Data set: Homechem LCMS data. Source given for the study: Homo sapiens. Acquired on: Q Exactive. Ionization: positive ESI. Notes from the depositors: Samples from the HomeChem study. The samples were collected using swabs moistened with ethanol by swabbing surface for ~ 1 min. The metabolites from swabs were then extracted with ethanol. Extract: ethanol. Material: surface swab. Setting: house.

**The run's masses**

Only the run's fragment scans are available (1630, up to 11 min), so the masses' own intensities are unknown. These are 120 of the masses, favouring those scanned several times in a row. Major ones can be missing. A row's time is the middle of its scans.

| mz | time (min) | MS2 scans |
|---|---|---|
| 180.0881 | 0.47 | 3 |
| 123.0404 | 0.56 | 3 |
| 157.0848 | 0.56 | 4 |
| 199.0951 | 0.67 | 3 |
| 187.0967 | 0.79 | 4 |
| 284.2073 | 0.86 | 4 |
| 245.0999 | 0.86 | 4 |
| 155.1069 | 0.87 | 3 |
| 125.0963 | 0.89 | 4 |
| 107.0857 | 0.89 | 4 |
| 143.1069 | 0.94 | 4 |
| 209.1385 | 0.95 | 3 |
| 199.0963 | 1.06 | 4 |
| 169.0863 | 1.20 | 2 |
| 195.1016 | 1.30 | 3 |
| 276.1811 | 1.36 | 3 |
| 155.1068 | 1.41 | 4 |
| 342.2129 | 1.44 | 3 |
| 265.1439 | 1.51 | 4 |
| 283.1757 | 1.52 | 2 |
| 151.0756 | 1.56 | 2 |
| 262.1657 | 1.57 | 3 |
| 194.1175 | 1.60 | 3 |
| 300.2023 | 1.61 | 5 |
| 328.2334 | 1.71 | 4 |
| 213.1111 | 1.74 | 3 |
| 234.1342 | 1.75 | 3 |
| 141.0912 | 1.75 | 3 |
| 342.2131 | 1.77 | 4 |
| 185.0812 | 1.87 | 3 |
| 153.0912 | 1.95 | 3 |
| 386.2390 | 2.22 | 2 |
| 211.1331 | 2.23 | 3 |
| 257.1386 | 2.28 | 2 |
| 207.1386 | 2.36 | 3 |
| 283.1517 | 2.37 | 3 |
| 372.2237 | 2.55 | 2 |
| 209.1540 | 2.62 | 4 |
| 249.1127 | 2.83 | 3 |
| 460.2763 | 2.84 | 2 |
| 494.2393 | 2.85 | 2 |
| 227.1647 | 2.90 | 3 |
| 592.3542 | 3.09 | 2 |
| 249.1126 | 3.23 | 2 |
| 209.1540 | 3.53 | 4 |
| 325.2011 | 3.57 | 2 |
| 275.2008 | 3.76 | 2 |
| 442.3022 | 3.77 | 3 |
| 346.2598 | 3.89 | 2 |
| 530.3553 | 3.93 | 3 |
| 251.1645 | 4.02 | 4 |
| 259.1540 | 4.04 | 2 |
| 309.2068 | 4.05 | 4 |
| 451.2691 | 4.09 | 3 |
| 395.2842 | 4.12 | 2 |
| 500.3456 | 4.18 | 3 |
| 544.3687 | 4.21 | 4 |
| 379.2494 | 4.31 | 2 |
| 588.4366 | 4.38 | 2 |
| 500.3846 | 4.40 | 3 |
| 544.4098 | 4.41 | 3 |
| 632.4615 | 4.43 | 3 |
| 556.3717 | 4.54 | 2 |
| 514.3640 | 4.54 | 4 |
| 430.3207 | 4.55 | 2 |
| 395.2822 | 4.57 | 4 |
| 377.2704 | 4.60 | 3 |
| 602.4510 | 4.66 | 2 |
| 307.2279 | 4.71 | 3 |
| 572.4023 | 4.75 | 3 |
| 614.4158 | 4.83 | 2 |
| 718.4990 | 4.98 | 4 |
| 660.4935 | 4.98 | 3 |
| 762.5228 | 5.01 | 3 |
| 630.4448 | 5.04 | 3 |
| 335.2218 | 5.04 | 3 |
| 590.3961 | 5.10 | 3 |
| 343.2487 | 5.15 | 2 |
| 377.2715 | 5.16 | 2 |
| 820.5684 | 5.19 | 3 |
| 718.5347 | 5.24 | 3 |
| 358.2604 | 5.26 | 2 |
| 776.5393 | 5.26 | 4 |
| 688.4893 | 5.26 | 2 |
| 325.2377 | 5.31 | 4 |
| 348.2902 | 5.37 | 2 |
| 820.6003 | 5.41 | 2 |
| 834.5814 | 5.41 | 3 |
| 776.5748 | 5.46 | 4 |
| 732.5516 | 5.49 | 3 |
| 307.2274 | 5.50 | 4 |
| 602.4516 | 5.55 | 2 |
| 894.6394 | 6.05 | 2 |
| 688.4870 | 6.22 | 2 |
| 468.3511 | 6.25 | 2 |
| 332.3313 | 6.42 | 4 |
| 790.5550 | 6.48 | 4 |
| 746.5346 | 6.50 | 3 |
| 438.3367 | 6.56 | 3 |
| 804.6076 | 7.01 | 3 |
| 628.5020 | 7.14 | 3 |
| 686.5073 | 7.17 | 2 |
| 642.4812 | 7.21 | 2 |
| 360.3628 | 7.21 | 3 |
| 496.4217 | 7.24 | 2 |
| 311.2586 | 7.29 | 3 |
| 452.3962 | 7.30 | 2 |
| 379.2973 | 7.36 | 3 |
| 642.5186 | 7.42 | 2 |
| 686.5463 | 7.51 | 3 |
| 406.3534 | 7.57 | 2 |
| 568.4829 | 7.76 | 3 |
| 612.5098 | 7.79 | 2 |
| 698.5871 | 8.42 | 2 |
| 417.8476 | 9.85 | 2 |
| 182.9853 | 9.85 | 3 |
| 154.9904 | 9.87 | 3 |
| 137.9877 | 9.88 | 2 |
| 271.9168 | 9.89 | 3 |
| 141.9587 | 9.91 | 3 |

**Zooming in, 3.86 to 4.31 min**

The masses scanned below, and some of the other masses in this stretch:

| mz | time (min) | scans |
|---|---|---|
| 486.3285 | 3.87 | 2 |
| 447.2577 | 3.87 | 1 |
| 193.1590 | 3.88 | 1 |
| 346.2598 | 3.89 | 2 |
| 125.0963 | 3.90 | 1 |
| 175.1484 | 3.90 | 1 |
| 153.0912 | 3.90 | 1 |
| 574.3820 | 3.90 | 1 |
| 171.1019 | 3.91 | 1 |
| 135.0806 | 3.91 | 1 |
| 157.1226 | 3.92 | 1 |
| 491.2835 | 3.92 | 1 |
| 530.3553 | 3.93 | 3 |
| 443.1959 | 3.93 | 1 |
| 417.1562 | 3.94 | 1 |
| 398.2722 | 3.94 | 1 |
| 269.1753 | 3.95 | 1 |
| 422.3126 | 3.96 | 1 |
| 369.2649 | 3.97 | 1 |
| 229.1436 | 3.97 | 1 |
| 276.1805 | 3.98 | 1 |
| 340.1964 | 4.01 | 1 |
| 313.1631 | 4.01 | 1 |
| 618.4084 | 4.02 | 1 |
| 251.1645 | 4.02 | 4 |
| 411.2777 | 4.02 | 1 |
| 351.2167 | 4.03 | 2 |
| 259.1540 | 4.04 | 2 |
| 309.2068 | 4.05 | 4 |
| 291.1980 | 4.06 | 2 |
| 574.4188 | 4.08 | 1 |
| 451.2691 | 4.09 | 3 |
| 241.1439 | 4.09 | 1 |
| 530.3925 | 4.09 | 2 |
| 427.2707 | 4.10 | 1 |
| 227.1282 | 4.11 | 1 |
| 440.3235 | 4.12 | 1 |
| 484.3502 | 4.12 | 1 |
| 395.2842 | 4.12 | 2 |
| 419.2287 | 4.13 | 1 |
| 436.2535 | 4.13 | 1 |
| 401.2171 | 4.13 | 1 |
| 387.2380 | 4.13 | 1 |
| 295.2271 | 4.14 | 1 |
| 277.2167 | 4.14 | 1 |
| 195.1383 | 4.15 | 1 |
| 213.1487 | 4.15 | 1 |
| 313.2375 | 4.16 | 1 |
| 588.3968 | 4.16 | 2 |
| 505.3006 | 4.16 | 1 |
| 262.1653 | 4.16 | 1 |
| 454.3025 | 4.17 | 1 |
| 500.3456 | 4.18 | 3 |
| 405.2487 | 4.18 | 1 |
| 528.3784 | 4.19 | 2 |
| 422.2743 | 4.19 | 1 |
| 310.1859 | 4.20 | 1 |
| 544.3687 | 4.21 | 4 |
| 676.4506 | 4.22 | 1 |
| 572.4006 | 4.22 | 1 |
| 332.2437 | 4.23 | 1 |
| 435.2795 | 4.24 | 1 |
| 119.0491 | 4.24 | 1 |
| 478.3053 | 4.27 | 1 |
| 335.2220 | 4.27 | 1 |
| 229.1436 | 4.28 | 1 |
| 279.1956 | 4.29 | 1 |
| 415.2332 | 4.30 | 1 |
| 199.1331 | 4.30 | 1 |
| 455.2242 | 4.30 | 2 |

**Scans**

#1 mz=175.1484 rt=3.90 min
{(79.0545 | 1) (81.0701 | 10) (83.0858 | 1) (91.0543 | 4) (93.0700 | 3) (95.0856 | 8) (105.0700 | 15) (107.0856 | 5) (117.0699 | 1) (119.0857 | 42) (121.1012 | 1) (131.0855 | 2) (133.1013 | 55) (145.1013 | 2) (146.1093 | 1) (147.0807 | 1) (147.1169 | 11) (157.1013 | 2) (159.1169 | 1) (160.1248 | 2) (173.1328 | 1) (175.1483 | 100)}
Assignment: Composition C13H19+; not identified further. Estimated probability 1.00.
Assigned peaks: 175.1483: C13H19+ (precursor) | 147.1169: C11H15+ | 119.0857: C9H11+ | 107.0856: C8H11+ | 105.0700: C8H9+ | 95.0856: C7H11+ | 93.0700: C7H9+ | 91.0543: C7H7+ | 81.0701: C6H9+

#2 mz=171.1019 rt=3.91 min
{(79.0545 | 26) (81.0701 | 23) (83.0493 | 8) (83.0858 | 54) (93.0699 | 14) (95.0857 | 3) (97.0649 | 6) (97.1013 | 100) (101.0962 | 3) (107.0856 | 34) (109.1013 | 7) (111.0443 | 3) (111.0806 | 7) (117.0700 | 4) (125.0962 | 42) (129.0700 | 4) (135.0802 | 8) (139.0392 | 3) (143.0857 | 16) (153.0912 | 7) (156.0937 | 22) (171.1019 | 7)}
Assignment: Composition C9H15O3+; not identified further. Estimated probability 1.00.
Assigned peaks: 171.1019: C9H15O3+ (precursor) | 153.0912: C9H13O2+ | 135.0802: C9H11O+ | 125.0962: C8H13O+ | 111.0806: C7H11O+ | 109.1013: C8H13+ | 107.0856: C8H11+ | 97.1013: C7H13+ | 97.0649: C6H9O+ | 93.0699: C7H9+ | 83.0858: C6H11+ | 83.0493: C5H7O+ | 81.0701: C6H9+ | 79.0545: C6H7+

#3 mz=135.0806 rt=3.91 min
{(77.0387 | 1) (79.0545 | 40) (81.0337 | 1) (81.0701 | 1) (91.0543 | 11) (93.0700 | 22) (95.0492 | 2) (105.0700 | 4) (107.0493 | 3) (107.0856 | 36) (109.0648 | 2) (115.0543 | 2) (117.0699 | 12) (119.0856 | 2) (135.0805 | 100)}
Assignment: Composition C9H11O+; not identified further. May be an in-source fragment. Estimated probability 1.00.
Assigned peaks: 135.0805: C9H11O+ (precursor) | 117.0699: C9H9+ | 109.0648: C7H9O+ | 107.0856: C8H11+ | 107.0493: C7H7O+ | 105.0700: C8H9+ | 95.0492: C6H7O+ | 93.0700: C7H9+ | 91.0543: C7H7+ | 79.0545: C6H7+

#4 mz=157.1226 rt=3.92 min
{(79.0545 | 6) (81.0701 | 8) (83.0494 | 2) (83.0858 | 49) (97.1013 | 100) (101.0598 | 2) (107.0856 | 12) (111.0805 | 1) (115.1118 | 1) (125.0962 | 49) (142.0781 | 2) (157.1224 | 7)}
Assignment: Composition C9H17O2+; not identified further. Estimated probability 1.00.
Assigned peaks: 157.1224: C9H17O2+ (precursor) | 125.0962: C8H13O+ | 107.0856: C8H11+ | 97.1013: C7H13+ | 83.0858: C6H11+ | 81.0701: C6H9+ | 79.0545: C6H7+

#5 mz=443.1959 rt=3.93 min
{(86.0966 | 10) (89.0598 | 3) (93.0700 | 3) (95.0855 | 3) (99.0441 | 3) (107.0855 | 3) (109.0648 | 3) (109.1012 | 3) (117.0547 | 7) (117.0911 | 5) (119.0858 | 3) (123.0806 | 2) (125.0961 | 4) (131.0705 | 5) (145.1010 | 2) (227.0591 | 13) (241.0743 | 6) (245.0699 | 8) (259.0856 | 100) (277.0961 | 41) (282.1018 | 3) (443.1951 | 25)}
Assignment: Small ions: 131.0705 C6H11O3+, 117.0911 C6H13O2+, 117.0547 C5H9O3+, 86.0966 C5H12N+. No formula scored well. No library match.

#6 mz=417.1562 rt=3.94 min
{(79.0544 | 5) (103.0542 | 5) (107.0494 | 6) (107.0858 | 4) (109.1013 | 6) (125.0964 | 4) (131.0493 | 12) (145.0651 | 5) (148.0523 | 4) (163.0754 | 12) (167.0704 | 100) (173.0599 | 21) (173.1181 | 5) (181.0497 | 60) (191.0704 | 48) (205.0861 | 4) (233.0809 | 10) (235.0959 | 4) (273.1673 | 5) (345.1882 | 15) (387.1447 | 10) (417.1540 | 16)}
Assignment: Composition C22H25O8+; not identified further. Estimated probability 1.00. Likely class: Furanoid lignans.
Assigned peaks: 417.1540: C22H25O8+ (precursor) | 387.1447: C21H23O7+ | 233.0809: C13H13O4+ | 205.0861: C12H13O3+ | 191.0704: C11H11O3+ | 181.0497: C9H9O4+ | 173.1181: C9H17O3+ | 173.0599: C11H9O2+ | 167.0704: C9H11O3+ | 163.0754: C10H11O2+ | 145.0651: C10H9O+ | 131.0493: C9H7O+ | 109.1013: C8H13+ | 107.0494: C7H7O+ | 103.0542: C8H7+ | 79.0544: C6H7+

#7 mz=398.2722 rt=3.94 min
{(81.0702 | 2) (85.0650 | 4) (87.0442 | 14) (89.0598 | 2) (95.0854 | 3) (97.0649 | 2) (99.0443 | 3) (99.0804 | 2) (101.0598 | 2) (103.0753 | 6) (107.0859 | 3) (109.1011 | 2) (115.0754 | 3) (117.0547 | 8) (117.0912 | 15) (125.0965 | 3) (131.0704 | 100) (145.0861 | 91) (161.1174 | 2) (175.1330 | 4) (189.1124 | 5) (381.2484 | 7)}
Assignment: Tentative formulas, best first: C22H40NO3S+ 0.63. If right, neutral C22H39NO3S, [M+H]+. Assuming C22H40NO3S+: fragments: 145.0861 C7H13O3+, 131.0704 C6H11O3+, 117.0912 C6H13O2+, 117.0547 C5H9O3+, 103.0753 C5H11O2+, 87.0442 C4H7O2+. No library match.

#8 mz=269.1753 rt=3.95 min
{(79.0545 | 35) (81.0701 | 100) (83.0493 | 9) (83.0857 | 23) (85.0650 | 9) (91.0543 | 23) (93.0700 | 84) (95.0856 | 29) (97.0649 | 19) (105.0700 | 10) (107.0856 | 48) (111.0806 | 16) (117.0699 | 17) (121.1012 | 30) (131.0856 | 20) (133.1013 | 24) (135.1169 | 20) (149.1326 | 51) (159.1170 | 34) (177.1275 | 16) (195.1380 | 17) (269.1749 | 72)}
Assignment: Composition C15H25O4+; not identified further. Estimated probability 1.00.
Assigned peaks: 269.1749: C15H25O4+ (precursor) | 195.1380: C12H19O2+ | 177.1275: C12H17O+ | 159.1170: C12H15+ | 149.1326: C11H17+ | 135.1169: C10H15+ | 131.0856: C10H11+ | 121.1012: C9H13+ | 117.0699: C9H9+ | 111.0806: C7H11O+ | 107.0856: C8H11+ | 105.0700: C8H9+ | 97.0649: C6H9O+ | 95.0856: C7H11+ | 93.0700: C7H9+ | 91.0543: C7H7+ | 85.0650: C5H9O+ | 83.0857: C6H11+ | 83.0493: C5H7O+ | 81.0701: C6H9+ | 79.0545: C6H7+

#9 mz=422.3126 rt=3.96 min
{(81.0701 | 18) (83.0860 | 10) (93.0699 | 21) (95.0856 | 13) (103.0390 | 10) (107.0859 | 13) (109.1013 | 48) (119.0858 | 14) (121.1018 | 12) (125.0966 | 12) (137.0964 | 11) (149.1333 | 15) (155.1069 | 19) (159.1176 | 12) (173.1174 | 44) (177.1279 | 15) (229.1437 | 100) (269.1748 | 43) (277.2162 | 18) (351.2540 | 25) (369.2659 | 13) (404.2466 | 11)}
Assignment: Probably MG 18:1;O3, C21H40O7, as [M+NH4]+. Estimated probability 0.71.
Assigned peaks: 351.2540: C21H35O4+ | 277.2162: C18H29O2+ | 229.1437: C12H21O4+ | 177.1279: C12H17O+ | 173.1174: C9H17O3+ | 159.1176: C12H15+ | 155.1069: C9H15O2+ | 149.1333: C11H17+ | 137.0964: C9H13O+ | 125.0966: C8H13O+ | 121.1018: C9H13+ | 119.0858: C9H11+ | 109.1013: C8H13+ | 107.0859: C8H11+ | 103.0390: C4H7O3+ | 95.0856: C7H11+ | 93.0699: C7H9+ | 83.0860: C6H11+ | 81.0701: C6H9+

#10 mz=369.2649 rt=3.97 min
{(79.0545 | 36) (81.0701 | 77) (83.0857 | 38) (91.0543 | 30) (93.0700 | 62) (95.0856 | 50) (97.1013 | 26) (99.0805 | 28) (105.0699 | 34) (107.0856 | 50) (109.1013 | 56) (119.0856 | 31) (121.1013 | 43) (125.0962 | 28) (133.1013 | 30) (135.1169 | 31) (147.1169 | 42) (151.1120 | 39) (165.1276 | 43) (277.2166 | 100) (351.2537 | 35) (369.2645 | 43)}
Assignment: Elutes with scan 9, and together they fit one molecule, C21H40O7, as [M+NH4]+ there and [M+H-2H2O]+ here. The ion is then C21H37O5+.
Assigned peaks: 369.2645: C21H37O5+ (precursor) | 351.2537: C21H35O4+ | 277.2166: C18H29O2+ | 165.1276: C11H17O+ | 151.1120: C10H15O+ | 147.1169: C11H15+ | 135.1169: C10H15+ | 125.0962: C8H13O+ | 121.1013: C9H13+ | 119.0856: C9H11+ | 109.1013: C8H13+ | 107.0856: C8H11+ | 105.0699: C8H9+ | 99.0805: C6H11O+ | 97.1013: C7H13+ | 95.0856: C7H11+ | 93.0700: C7H9+ | 91.0543: C7H7+ | 83.0857: C6H11+ | 81.0701: C6H9+ | 79.0545: C6H7+

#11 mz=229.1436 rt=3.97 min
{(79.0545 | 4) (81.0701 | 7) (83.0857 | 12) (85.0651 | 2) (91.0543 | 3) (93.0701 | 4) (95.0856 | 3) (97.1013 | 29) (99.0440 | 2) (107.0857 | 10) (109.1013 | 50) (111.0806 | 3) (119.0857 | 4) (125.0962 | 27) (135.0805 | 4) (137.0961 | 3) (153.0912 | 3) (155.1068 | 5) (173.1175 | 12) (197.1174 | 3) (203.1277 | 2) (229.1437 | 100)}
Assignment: Composition C12H21O4+; not identified further. Estimated probability 1.00.
Assigned peaks: 229.1437: C12H21O4+ (precursor) | 197.1174: C11H17O3+ | 173.1175: C9H17O3+ | 155.1068: C9H15O2+ | 153.0912: C9H13O2+ | 137.0961: C9H13O+ | 135.0805: C9H11O+ | 125.0962: C8H13O+ | 119.0857: C9H11+ | 111.0806: C7H11O+ | 109.1013: C8H13+ | 107.0857: C8H11+ | 99.0440: C5H7O2+ | 97.1013: C7H13+ | 95.0856: C7H11+ | 93.0701: C7H9+ | 91.0543: C7H7+ | 83.0857: C6H11+ | 81.0701: C6H9+ | 79.0545: C6H7+

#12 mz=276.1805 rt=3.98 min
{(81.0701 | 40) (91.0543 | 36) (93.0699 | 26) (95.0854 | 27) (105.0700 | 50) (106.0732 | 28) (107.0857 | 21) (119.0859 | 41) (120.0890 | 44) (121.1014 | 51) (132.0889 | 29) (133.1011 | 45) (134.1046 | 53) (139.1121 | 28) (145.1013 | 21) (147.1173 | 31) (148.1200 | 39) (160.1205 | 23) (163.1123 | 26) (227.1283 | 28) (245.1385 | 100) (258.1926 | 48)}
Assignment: Best ion formula, uncertain: C13H26NO5+. Another ion of the same compound would help confirm this. Estimated probability 0.76.
Assigned peaks: 245.1385: C12H21O5+ | 227.1283: C12H19O4+ | 163.1123: C11H15O+ | 147.1173: C11H15+ | 145.1013: C11H13+ | 139.1121: C9H15O+ | 121.1014: C9H13+ | 119.0859: C9H11+ | 107.0857: C8H11+ | 105.0700: C8H9+ | 95.0854: C7H11+ | 93.0699: C7H9+ | 91.0543: C7H7+ | 81.0701: C6H9+

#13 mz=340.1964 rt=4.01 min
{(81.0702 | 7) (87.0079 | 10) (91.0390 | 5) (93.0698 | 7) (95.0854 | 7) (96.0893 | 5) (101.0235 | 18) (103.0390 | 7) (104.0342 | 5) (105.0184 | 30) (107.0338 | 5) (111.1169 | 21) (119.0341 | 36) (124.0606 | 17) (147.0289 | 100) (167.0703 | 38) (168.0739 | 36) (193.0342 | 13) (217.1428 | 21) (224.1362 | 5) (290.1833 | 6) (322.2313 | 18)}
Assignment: Small ions: 119.0341 C4H7O4+, 111.1169 C8H15+, 105.0184 C3H5O4+, 104.0342 C3H6NO3+, 103.0390 C4H7O3+, 101.0235 C4H5O3+, 95.0854 C7H11+, 93.0698 C7H9+, 87.0079 C3H3O3+, 81.0702 C6H9+. No formula scored well. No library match.

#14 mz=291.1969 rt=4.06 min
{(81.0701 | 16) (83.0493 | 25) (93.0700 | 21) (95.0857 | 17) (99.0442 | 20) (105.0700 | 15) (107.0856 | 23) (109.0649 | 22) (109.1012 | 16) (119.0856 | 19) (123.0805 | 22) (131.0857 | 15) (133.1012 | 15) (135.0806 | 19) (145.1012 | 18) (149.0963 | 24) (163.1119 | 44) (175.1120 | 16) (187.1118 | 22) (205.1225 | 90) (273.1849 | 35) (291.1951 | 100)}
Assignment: Composition C18H27O3+; not identified further. Estimated probability 1.00.
Assigned peaks: 291.1951: C18H27O3+ (precursor) | 273.1849: C18H25O2+ | 205.1225: C13H17O2+ | 187.1118: C13H15O+ | 175.1120: C12H15O+ | 163.1119: C11H15O+ | 149.0963: C10H13O+ | 145.1012: C11H13+ | 135.0806: C9H11O+ | 131.0857: C10H11+ | 123.0805: C8H11O+ | 119.0856: C9H11+ | 109.1012: C8H13+ | 109.0649: C7H9O+ | 107.0856: C8H11+ | 105.0700: C8H9+ | 99.0442: C5H7O2+ | 95.0857: C7H11+ | 93.0700: C7H9+ | 83.0493: C5H7O+ | 81.0701: C6H9+

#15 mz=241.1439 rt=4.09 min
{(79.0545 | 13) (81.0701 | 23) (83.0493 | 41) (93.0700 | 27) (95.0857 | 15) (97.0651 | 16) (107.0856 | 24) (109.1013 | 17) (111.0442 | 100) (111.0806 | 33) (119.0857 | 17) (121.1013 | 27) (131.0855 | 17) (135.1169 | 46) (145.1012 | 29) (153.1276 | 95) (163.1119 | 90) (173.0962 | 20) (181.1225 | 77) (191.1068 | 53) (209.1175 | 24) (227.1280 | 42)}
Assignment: C13H21O4+; most likely C13H20O4 as [M+H]+. No structure assigned. Estimated probability 0.72.
Ranked candidates for C13H20O4 [M+H]+: 0.09 methyl 7-(3-hydroxy-5-oxocyclopenten-1-yl)heptanoate, COC(=O)CCCCCCC1=CC(O)CC1=O | 0.09 methyl 7-(2,5-dioxocyclopentyl)heptanoate, COC(=O)CCCCCCC1C(=O)CCC1=O | 0.04 methyl 7-(2-methyl-5-oxo-2H-furan-4-yl)heptanoate, COC(=O)CCCCCCC1=CC(C)OC1=O | 0.04 methyl 7-(4-hydroxy-5-oxocyclopenten-1-yl)heptanoate, COC(=O)CCCCCCC1=CCC(O)C1=O | 0.74 not listed
Assigned peaks: 227.1280: C12H19O4+ | 209.1175: C12H17O3+ | 191.1068: C12H15O2+ | 181.1225: C11H17O2+ | 173.0962: C12H13O+ | 163.1119: C11H15O+ | 153.1276: C10H17O+ | 145.1012: C11H13+ | 135.1169: C10H15+ | 131.0855: C10H11+ | 121.1013: C9H13+ | 119.0857: C9H11+ | 111.0806: C7H11O+ | 111.0442: C6H7O2+ | 109.1013: C8H13+ | 107.0856: C8H11+ | 97.0651: C6H9O+ | 95.0857: C7H11+ | 93.0700: C7H9+ | 83.0493: C5H7O+ | 81.0701: C6H9+ | 79.0545: C6H7+

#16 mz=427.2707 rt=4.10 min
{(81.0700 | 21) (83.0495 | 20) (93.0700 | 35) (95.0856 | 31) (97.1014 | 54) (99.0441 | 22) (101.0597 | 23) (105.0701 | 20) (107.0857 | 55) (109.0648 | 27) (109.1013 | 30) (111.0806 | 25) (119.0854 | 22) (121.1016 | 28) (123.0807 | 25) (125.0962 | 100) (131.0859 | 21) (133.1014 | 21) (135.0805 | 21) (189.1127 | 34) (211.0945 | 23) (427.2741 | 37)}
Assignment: Level 4: C23H38O7 | [M+H]+.
Assigned peaks: 427.2741: C23H39O7+ (precursor) | 189.1127: C9H17O4+ | 135.0805: C9H11O+ | 131.0859: C10H11+ | 125.0962: C8H13O+ | 123.0807: C8H11O+ | 121.1016: C9H13+ | 119.0854: C9H11+ | 111.0806: C7H11O+ | 109.1013: C8H13+ | 109.0648: C7H9O+ | 107.0857: C8H11+ | 105.0701: C8H9+ | 101.0597: C5H9O2+ | 99.0441: C5H7O2+ | 97.1014: C7H13+ | 95.0856: C7H11+ | 93.0700: C7H9+ | 83.0495: C5H7O+ | 81.0700: C6H9+

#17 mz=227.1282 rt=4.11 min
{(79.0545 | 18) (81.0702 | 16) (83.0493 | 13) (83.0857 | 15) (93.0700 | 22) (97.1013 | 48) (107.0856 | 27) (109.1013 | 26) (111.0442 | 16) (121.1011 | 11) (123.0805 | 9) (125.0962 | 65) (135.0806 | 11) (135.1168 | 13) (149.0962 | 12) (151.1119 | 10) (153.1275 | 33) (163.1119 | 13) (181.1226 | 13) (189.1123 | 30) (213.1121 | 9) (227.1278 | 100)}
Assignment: Composition C12H19O4+; not identified further. May be an in-source fragment. Estimated probability 1.00.
Assigned peaks: 227.1278: C12H19O4+ (precursor) | 213.1121: C11H17O4+ | 189.1123: C9H17O4+ | 181.1226: C11H17O2+ | 163.1119: C11H15O+ | 153.1275: C10H17O+ | 151.1119: C10H15O+ | 149.0962: C10H13O+ | 135.1168: C10H15+ | 135.0806: C9H11O+ | 125.0962: C8H13O+ | 123.0805: C8H11O+ | 121.1011: C9H13+ | 111.0442: C6H7O2+ | 109.1013: C8H13+ | 107.0856: C8H11+ | 97.1013: C7H13+ | 93.0700: C7H9+ | 83.0857: C6H11+ | 83.0493: C5H7O+ | 81.0702: C6H9+ | 79.0545: C6H7+

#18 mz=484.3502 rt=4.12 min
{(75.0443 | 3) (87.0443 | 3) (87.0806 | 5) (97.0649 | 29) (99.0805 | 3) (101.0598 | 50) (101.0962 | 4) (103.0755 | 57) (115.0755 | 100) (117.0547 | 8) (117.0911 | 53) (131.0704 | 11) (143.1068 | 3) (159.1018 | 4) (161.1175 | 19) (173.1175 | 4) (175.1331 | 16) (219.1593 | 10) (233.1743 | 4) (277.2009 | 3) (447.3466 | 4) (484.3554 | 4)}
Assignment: C23H50NO9+; most likely C23H46O9 as [M+NH4]+. No structure assigned. Estimated probability 0.75.
Assigned peaks: 233.1743: C12H25O4+ | 219.1593: C11H23O4+ | 175.1331: C9H19O3+ | 173.1175: C9H17O3+ | 161.1175: C8H17O3+ | 159.1018: C8H15O3+ | 131.0704: C6H11O3+ | 117.0911: C6H13O2+ | 117.0547: C5H9O3+ | 115.0755: C6H11O2+ | 103.0755: C5H11O2+ | 101.0598: C5H9O2+ | 97.0649: C6H9O+ | 87.0806: C5H11O+

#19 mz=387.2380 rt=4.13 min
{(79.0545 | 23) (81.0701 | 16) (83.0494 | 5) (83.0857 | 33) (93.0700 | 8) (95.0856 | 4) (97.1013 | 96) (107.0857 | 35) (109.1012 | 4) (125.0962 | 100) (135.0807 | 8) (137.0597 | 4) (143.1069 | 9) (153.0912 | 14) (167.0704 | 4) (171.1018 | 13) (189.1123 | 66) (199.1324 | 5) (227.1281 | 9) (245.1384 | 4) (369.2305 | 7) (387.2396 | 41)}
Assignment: Composition C20H35O7+; not identified further. Estimated probability 0.97.
Assigned peaks: 387.2396: C20H35O7+ (precursor) | 245.1384: C12H21O5+ | 227.1281: C12H19O4+ | 199.1324: C11H19O3+ | 189.1123: C9H17O4+ | 171.1018: C9H15O3+ | 167.0704: C9H11O3+ | 153.0912: C9H13O2+ | 143.1069: C8H15O2+ | 135.0807: C9H11O+ | 125.0962: C8H13O+ | 107.0857: C8H11+ | 97.1013: C7H13+ | 95.0856: C7H11+ | 93.0700: C7H9+ | 83.0857: C6H11+ | 83.0494: C5H7O+ | 81.0701: C6H9+ | 79.0545: C6H7+

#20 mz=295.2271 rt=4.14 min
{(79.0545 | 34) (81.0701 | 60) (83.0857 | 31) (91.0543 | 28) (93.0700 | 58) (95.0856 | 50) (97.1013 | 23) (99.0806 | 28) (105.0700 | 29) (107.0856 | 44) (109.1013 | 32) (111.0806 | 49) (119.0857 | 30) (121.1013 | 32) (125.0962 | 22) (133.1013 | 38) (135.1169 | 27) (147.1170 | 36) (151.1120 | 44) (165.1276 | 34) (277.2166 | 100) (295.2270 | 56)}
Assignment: Composition C18H31O3+; not identified further. Estimated probability 1.00.
Assigned peaks: 295.2270: C18H31O3+ (precursor) | 277.2166: C18H29O2+ | 165.1276: C11H17O+ | 151.1120: C10H15O+ | 147.1170: C11H15+ | 135.1169: C10H15+ | 125.0962: C8H13O+ | 121.1013: C9H13+ | 119.0857: C9H11+ | 111.0806: C7H11O+ | 109.1013: C8H13+ | 107.0856: C8H11+ | 105.0700: C8H9+ | 99.0806: C6H11O+ | 97.1013: C7H13+ | 95.0856: C7H11+ | 93.0700: C7H9+ | 91.0543: C7H7+ | 83.0857: C6H11+ | 81.0701: C6H9+ | 79.0545: C6H7+

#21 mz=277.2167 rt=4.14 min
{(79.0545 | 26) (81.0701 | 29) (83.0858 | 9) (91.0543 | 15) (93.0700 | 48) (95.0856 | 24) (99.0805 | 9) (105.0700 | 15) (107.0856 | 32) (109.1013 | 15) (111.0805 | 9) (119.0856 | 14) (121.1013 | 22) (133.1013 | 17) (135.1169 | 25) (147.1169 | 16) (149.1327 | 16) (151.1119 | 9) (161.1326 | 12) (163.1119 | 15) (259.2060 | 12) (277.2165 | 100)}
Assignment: Composition C18H29O2+; not identified further. Estimated probability 1.00.
Assigned peaks: 277.2165: C18H29O2+ (precursor) | 259.2060: C18H27O+ | 163.1119: C11H15O+ | 161.1326: C12H17+ | 151.1119: C10H15O+ | 149.1327: C11H17+ | 147.1169: C11H15+ | 135.1169: C10H15+ | 121.1013: C9H13+ | 119.0856: C9H11+ | 111.0805: C7H11O+ | 109.1013: C8H13+ | 107.0856: C8H11+ | 105.0700: C8H9+ | 99.0805: C6H11O+ | 95.0856: C7H11+ | 93.0700: C7H9+ | 91.0543: C7H7+ | 83.0858: C6H11+ | 81.0701: C6H9+ | 79.0545: C6H7+

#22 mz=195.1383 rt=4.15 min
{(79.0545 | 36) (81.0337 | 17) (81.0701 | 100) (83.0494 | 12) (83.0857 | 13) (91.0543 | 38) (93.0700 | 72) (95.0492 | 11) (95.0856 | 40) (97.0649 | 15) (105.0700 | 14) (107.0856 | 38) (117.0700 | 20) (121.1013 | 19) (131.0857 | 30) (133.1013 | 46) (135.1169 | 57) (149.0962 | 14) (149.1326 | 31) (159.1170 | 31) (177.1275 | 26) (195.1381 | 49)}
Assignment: Composition C12H19O2+; not identified further. Estimated probability 1.00.
Assigned peaks: 195.1381: C12H19O2+ (precursor) | 177.1275: C12H17O+ | 159.1170: C12H15+ | 149.1326: C11H17+ | 149.0962: C10H13O+ | 135.1169: C10H15+ | 131.0857: C10H11+ | 121.1013: C9H13+ | 117.0700: C9H9+ | 107.0856: C8H11+ | 105.0700: C8H9+ | 97.0649: C6H9O+ | 95.0856: C7H11+ | 95.0492: C6H7O+ | 93.0700: C7H9+ | 91.0543: C7H7+ | 83.0857: C6H11+ | 83.0494: C5H7O+ | 81.0701: C6H9+ | 81.0337: C5H5O+ | 79.0545: C6H7+

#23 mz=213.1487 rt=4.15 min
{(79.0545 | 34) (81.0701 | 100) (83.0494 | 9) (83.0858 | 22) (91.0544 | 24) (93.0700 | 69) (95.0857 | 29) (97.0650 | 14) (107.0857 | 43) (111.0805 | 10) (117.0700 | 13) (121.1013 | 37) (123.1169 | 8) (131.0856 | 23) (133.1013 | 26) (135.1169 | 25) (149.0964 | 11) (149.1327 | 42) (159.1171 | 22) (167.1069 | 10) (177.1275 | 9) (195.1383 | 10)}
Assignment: Composition C12H21O3+; not identified further. Estimated probability 1.00.
Assigned peaks: 195.1383: C12H19O2+ | 177.1275: C12H17O+ | 167.1069: C10H15O2+ | 159.1171: C12H15+ | 149.1327: C11H17+ | 149.0964: C10H13O+ | 135.1169: C10H15+ | 131.0856: C10H11+ | 123.1169: C9H15+ | 121.1013: C9H13+ | 117.0700: C9H9+ | 111.0805: C7H11O+ | 107.0857: C8H11+ | 97.0650: C6H9O+ | 95.0857: C7H11+ | 93.0700: C7H9+ | 91.0544: C7H7+ | 83.0858: C6H11+ | 83.0494: C5H7O+ | 81.0701: C6H9+ | 79.0545: C6H7+

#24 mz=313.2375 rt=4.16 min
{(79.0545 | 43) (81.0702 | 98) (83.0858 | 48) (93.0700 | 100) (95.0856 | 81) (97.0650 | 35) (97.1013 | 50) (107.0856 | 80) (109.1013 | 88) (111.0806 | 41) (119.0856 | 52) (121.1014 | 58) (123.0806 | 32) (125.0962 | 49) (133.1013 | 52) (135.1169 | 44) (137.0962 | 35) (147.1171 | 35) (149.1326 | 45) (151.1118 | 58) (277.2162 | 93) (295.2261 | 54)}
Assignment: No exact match. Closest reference: FA 18:2;O3 ([M+H-H2O]+ 311.2217), shifted by +2.0157 (+H2). 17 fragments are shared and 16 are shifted. Ion formula C18H33O4+. The formula is firmer than the structure.
Assigned peaks: 295.2261: C18H31O3+ | 277.2162: C18H29O2+ | 151.1118: C10H15O+ | 149.1326: C11H17+ | 147.1171: C11H15+ | 137.0962: C9H13O+ | 135.1169: C10H15+ | 125.0962: C8H13O+ | 123.0806: C8H11O+ | 121.1014: C9H13+ | 119.0856: C9H11+ | 111.0806: C7H11O+ | 109.1013: C8H13+ | 107.0856: C8H11+ | 97.1013: C7H13+ | 97.0650: C6H9O+ | 95.0856: C7H11+ | 93.0700: C7H9+ | 83.0858: C6H11+ | 81.0702: C6H9+ | 79.0545: C6H7+

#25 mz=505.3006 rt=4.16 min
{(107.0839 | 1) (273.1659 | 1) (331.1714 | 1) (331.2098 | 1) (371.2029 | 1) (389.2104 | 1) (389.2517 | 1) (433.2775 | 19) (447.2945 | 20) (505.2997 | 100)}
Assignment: Best ion formula, uncertain: C23H46NaO10+. Another ion of the same compound would help confirm this. Estimated probability 0.73.
Assigned peaks: 505.2997: C23H46NaO10+ (precursor) | 433.2775: C20H42NaO8+ | 389.2517: C18H38NaO7+ | 331.2098: C15H32NaO6+

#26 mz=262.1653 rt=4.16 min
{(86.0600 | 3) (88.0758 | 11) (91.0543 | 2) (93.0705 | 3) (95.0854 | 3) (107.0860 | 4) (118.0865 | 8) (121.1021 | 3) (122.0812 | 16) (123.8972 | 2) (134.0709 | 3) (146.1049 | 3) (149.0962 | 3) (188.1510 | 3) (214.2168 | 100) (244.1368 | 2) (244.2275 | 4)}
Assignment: Small ions: 122.0812 C4H12NO3+, 118.0865 C5H12NO2+, 88.0758 C4H10NO+. No formula scored well. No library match.

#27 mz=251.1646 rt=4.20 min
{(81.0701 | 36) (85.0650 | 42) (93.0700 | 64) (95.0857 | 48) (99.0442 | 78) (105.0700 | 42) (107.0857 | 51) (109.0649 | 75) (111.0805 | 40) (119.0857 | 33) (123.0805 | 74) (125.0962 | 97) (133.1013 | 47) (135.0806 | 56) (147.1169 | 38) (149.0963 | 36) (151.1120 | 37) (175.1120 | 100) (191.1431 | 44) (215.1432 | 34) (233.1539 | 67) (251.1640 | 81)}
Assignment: C15H23O3+; most likely C15H22O3 as [M+H]+. No structure assigned. Estimated probability 0.80.
Assigned peaks: 251.1640: C15H23O3+ (precursor) | 233.1539: C15H21O2+ | 215.1432: C15H19O+ | 191.1431: C13H19O+ | 175.1120: C12H15O+ | 151.1120: C10H15O+ | 149.0963: C10H13O+ | 147.1169: C11H15+ | 135.0806: C9H11O+ | 125.0962: C8H13O+ | 123.0805: C8H11O+ | 119.0857: C9H11+ | 111.0805: C7H11O+ | 109.0649: C7H9O+ | 107.0857: C8H11+ | 105.0700: C8H9+ | 99.0442: C5H7O2+ | 95.0857: C7H11+ | 93.0700: C7H9+ | 85.0650: C5H9O+ | 81.0701: C6H9+

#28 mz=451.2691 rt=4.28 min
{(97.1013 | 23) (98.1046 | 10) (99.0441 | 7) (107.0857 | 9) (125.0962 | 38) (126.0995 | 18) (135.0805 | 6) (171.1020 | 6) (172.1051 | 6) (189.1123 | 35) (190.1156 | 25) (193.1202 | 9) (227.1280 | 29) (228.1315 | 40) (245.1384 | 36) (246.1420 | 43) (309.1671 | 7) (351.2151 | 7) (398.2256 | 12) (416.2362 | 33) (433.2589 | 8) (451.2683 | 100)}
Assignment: Mass differences fit H2O to 433.2589. Small ions: 171.1020 C9H15O3+, 135.0805 C9H11O+, 125.0962 C8H13O+, 107.0857 C8H11+, 99.0441 C5H7O2+, 97.1013 C7H13+. No formula scored well. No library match.

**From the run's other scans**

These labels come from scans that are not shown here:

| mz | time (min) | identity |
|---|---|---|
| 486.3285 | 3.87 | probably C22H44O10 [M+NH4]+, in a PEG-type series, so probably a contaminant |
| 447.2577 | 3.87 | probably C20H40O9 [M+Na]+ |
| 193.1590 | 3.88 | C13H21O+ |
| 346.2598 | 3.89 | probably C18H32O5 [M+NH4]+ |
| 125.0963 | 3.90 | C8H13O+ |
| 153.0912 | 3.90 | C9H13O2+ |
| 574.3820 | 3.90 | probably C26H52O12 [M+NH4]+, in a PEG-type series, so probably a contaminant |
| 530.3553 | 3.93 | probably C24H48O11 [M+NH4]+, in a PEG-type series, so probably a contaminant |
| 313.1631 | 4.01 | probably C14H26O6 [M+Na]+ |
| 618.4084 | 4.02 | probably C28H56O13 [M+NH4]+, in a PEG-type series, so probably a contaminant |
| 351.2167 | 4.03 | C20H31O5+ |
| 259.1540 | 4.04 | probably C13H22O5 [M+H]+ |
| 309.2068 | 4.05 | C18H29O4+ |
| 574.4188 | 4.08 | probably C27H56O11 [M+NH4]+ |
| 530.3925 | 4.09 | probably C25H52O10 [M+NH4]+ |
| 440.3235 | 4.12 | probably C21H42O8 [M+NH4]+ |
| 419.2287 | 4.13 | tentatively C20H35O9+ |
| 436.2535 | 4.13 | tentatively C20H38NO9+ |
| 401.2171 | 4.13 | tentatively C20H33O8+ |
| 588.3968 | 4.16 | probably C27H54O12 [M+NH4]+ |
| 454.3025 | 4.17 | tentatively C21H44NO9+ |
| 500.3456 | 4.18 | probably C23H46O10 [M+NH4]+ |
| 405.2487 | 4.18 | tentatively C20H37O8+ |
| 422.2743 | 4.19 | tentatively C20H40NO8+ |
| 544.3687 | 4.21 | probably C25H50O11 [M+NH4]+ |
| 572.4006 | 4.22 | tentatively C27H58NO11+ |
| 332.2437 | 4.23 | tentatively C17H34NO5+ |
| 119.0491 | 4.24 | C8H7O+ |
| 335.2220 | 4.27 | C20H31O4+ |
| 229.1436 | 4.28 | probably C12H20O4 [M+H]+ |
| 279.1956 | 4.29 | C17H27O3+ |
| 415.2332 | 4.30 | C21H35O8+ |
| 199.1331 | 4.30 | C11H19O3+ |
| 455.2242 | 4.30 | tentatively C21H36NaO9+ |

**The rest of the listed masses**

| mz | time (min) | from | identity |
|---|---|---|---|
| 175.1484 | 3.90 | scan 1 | C13H19+ |
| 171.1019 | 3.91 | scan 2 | C9H15O3+ |
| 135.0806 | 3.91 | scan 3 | C9H11O+ |
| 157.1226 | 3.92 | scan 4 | C9H17O2+ |
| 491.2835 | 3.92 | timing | probably [M+Na]+ of the molecule that gives 486.3285 (C22H44O10), in a PEG-type series, so probably a contaminant |
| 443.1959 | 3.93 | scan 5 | unknown |
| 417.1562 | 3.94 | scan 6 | C22H25O8+ |
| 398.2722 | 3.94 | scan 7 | unknown |
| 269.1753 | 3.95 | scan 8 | C15H25O4+ |
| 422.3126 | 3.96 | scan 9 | likely MG 18:1;O3, C21H40O7 [M+NH4]+ |
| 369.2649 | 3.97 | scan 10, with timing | probably [M+H-2H2O]+ of the molecule that gives 422.3126 (likely MG 18:1;O3) |
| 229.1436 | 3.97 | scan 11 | C12H21O4+ |
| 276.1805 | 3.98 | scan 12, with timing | probably [M+NH4]+ of the molecule that gives 259.1540 (C13H22O5) |
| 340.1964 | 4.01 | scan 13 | unknown |
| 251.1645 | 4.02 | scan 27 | probably C15H22O3 [M+H]+ |
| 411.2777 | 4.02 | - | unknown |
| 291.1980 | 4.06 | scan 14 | C18H27O3+ |
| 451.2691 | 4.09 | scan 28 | unknown |
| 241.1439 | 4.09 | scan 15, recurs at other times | probably C13H20O4 [M+H]+ (perhaps background, or a peak's tail) |
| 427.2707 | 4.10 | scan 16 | probably C23H38O7 [M+H]+ |
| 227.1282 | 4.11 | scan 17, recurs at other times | C12H19O4+ (perhaps background, or a peak's tail) |
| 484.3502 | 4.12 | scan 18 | probably C23H46O9 [M+NH4]+ |
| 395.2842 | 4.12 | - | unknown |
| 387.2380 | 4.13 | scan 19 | C20H35O7+ |
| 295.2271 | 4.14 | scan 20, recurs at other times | C18H31O3+ (perhaps background, or a peak's tail) |
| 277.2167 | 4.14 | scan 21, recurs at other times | C18H29O2+ (perhaps background, or a peak's tail) |
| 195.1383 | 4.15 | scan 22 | C12H19O2+ |
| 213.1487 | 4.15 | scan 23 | C12H21O3+ |
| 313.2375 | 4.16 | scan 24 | C18H33O4+ |
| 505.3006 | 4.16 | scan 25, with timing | probably [M+Na]+ of the molecule that gives 500.3456 (C23H46O10) |
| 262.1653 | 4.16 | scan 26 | unknown |
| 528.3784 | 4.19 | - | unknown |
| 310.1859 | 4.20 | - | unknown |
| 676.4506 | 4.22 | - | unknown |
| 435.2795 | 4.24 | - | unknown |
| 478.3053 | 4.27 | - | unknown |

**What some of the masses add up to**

- At 3.87 min, 2 masses probably come from one molecule, C22H44O10, in a PEG-type series, so probably a contaminant: 486.3285 [M+NH4]+ and 491.2835 [M+Na]+.
- At 3.96 min, 2 masses probably come from one molecule, likely MG 18:1;O3 (C21H40O7): 422.3126 [M+NH4]+ and 369.2649 [M+H-2H2O]+.
- At 4.04 min, 2 masses probably come from one molecule, C13H22O5: 259.1540 [M+H]+ and 276.1805 [M+NH4]+.
- At 4.18 min, 2 masses probably come from one molecule, C23H46O10: 500.3456 [M+NH4]+ and 505.3006 [M+Na]+.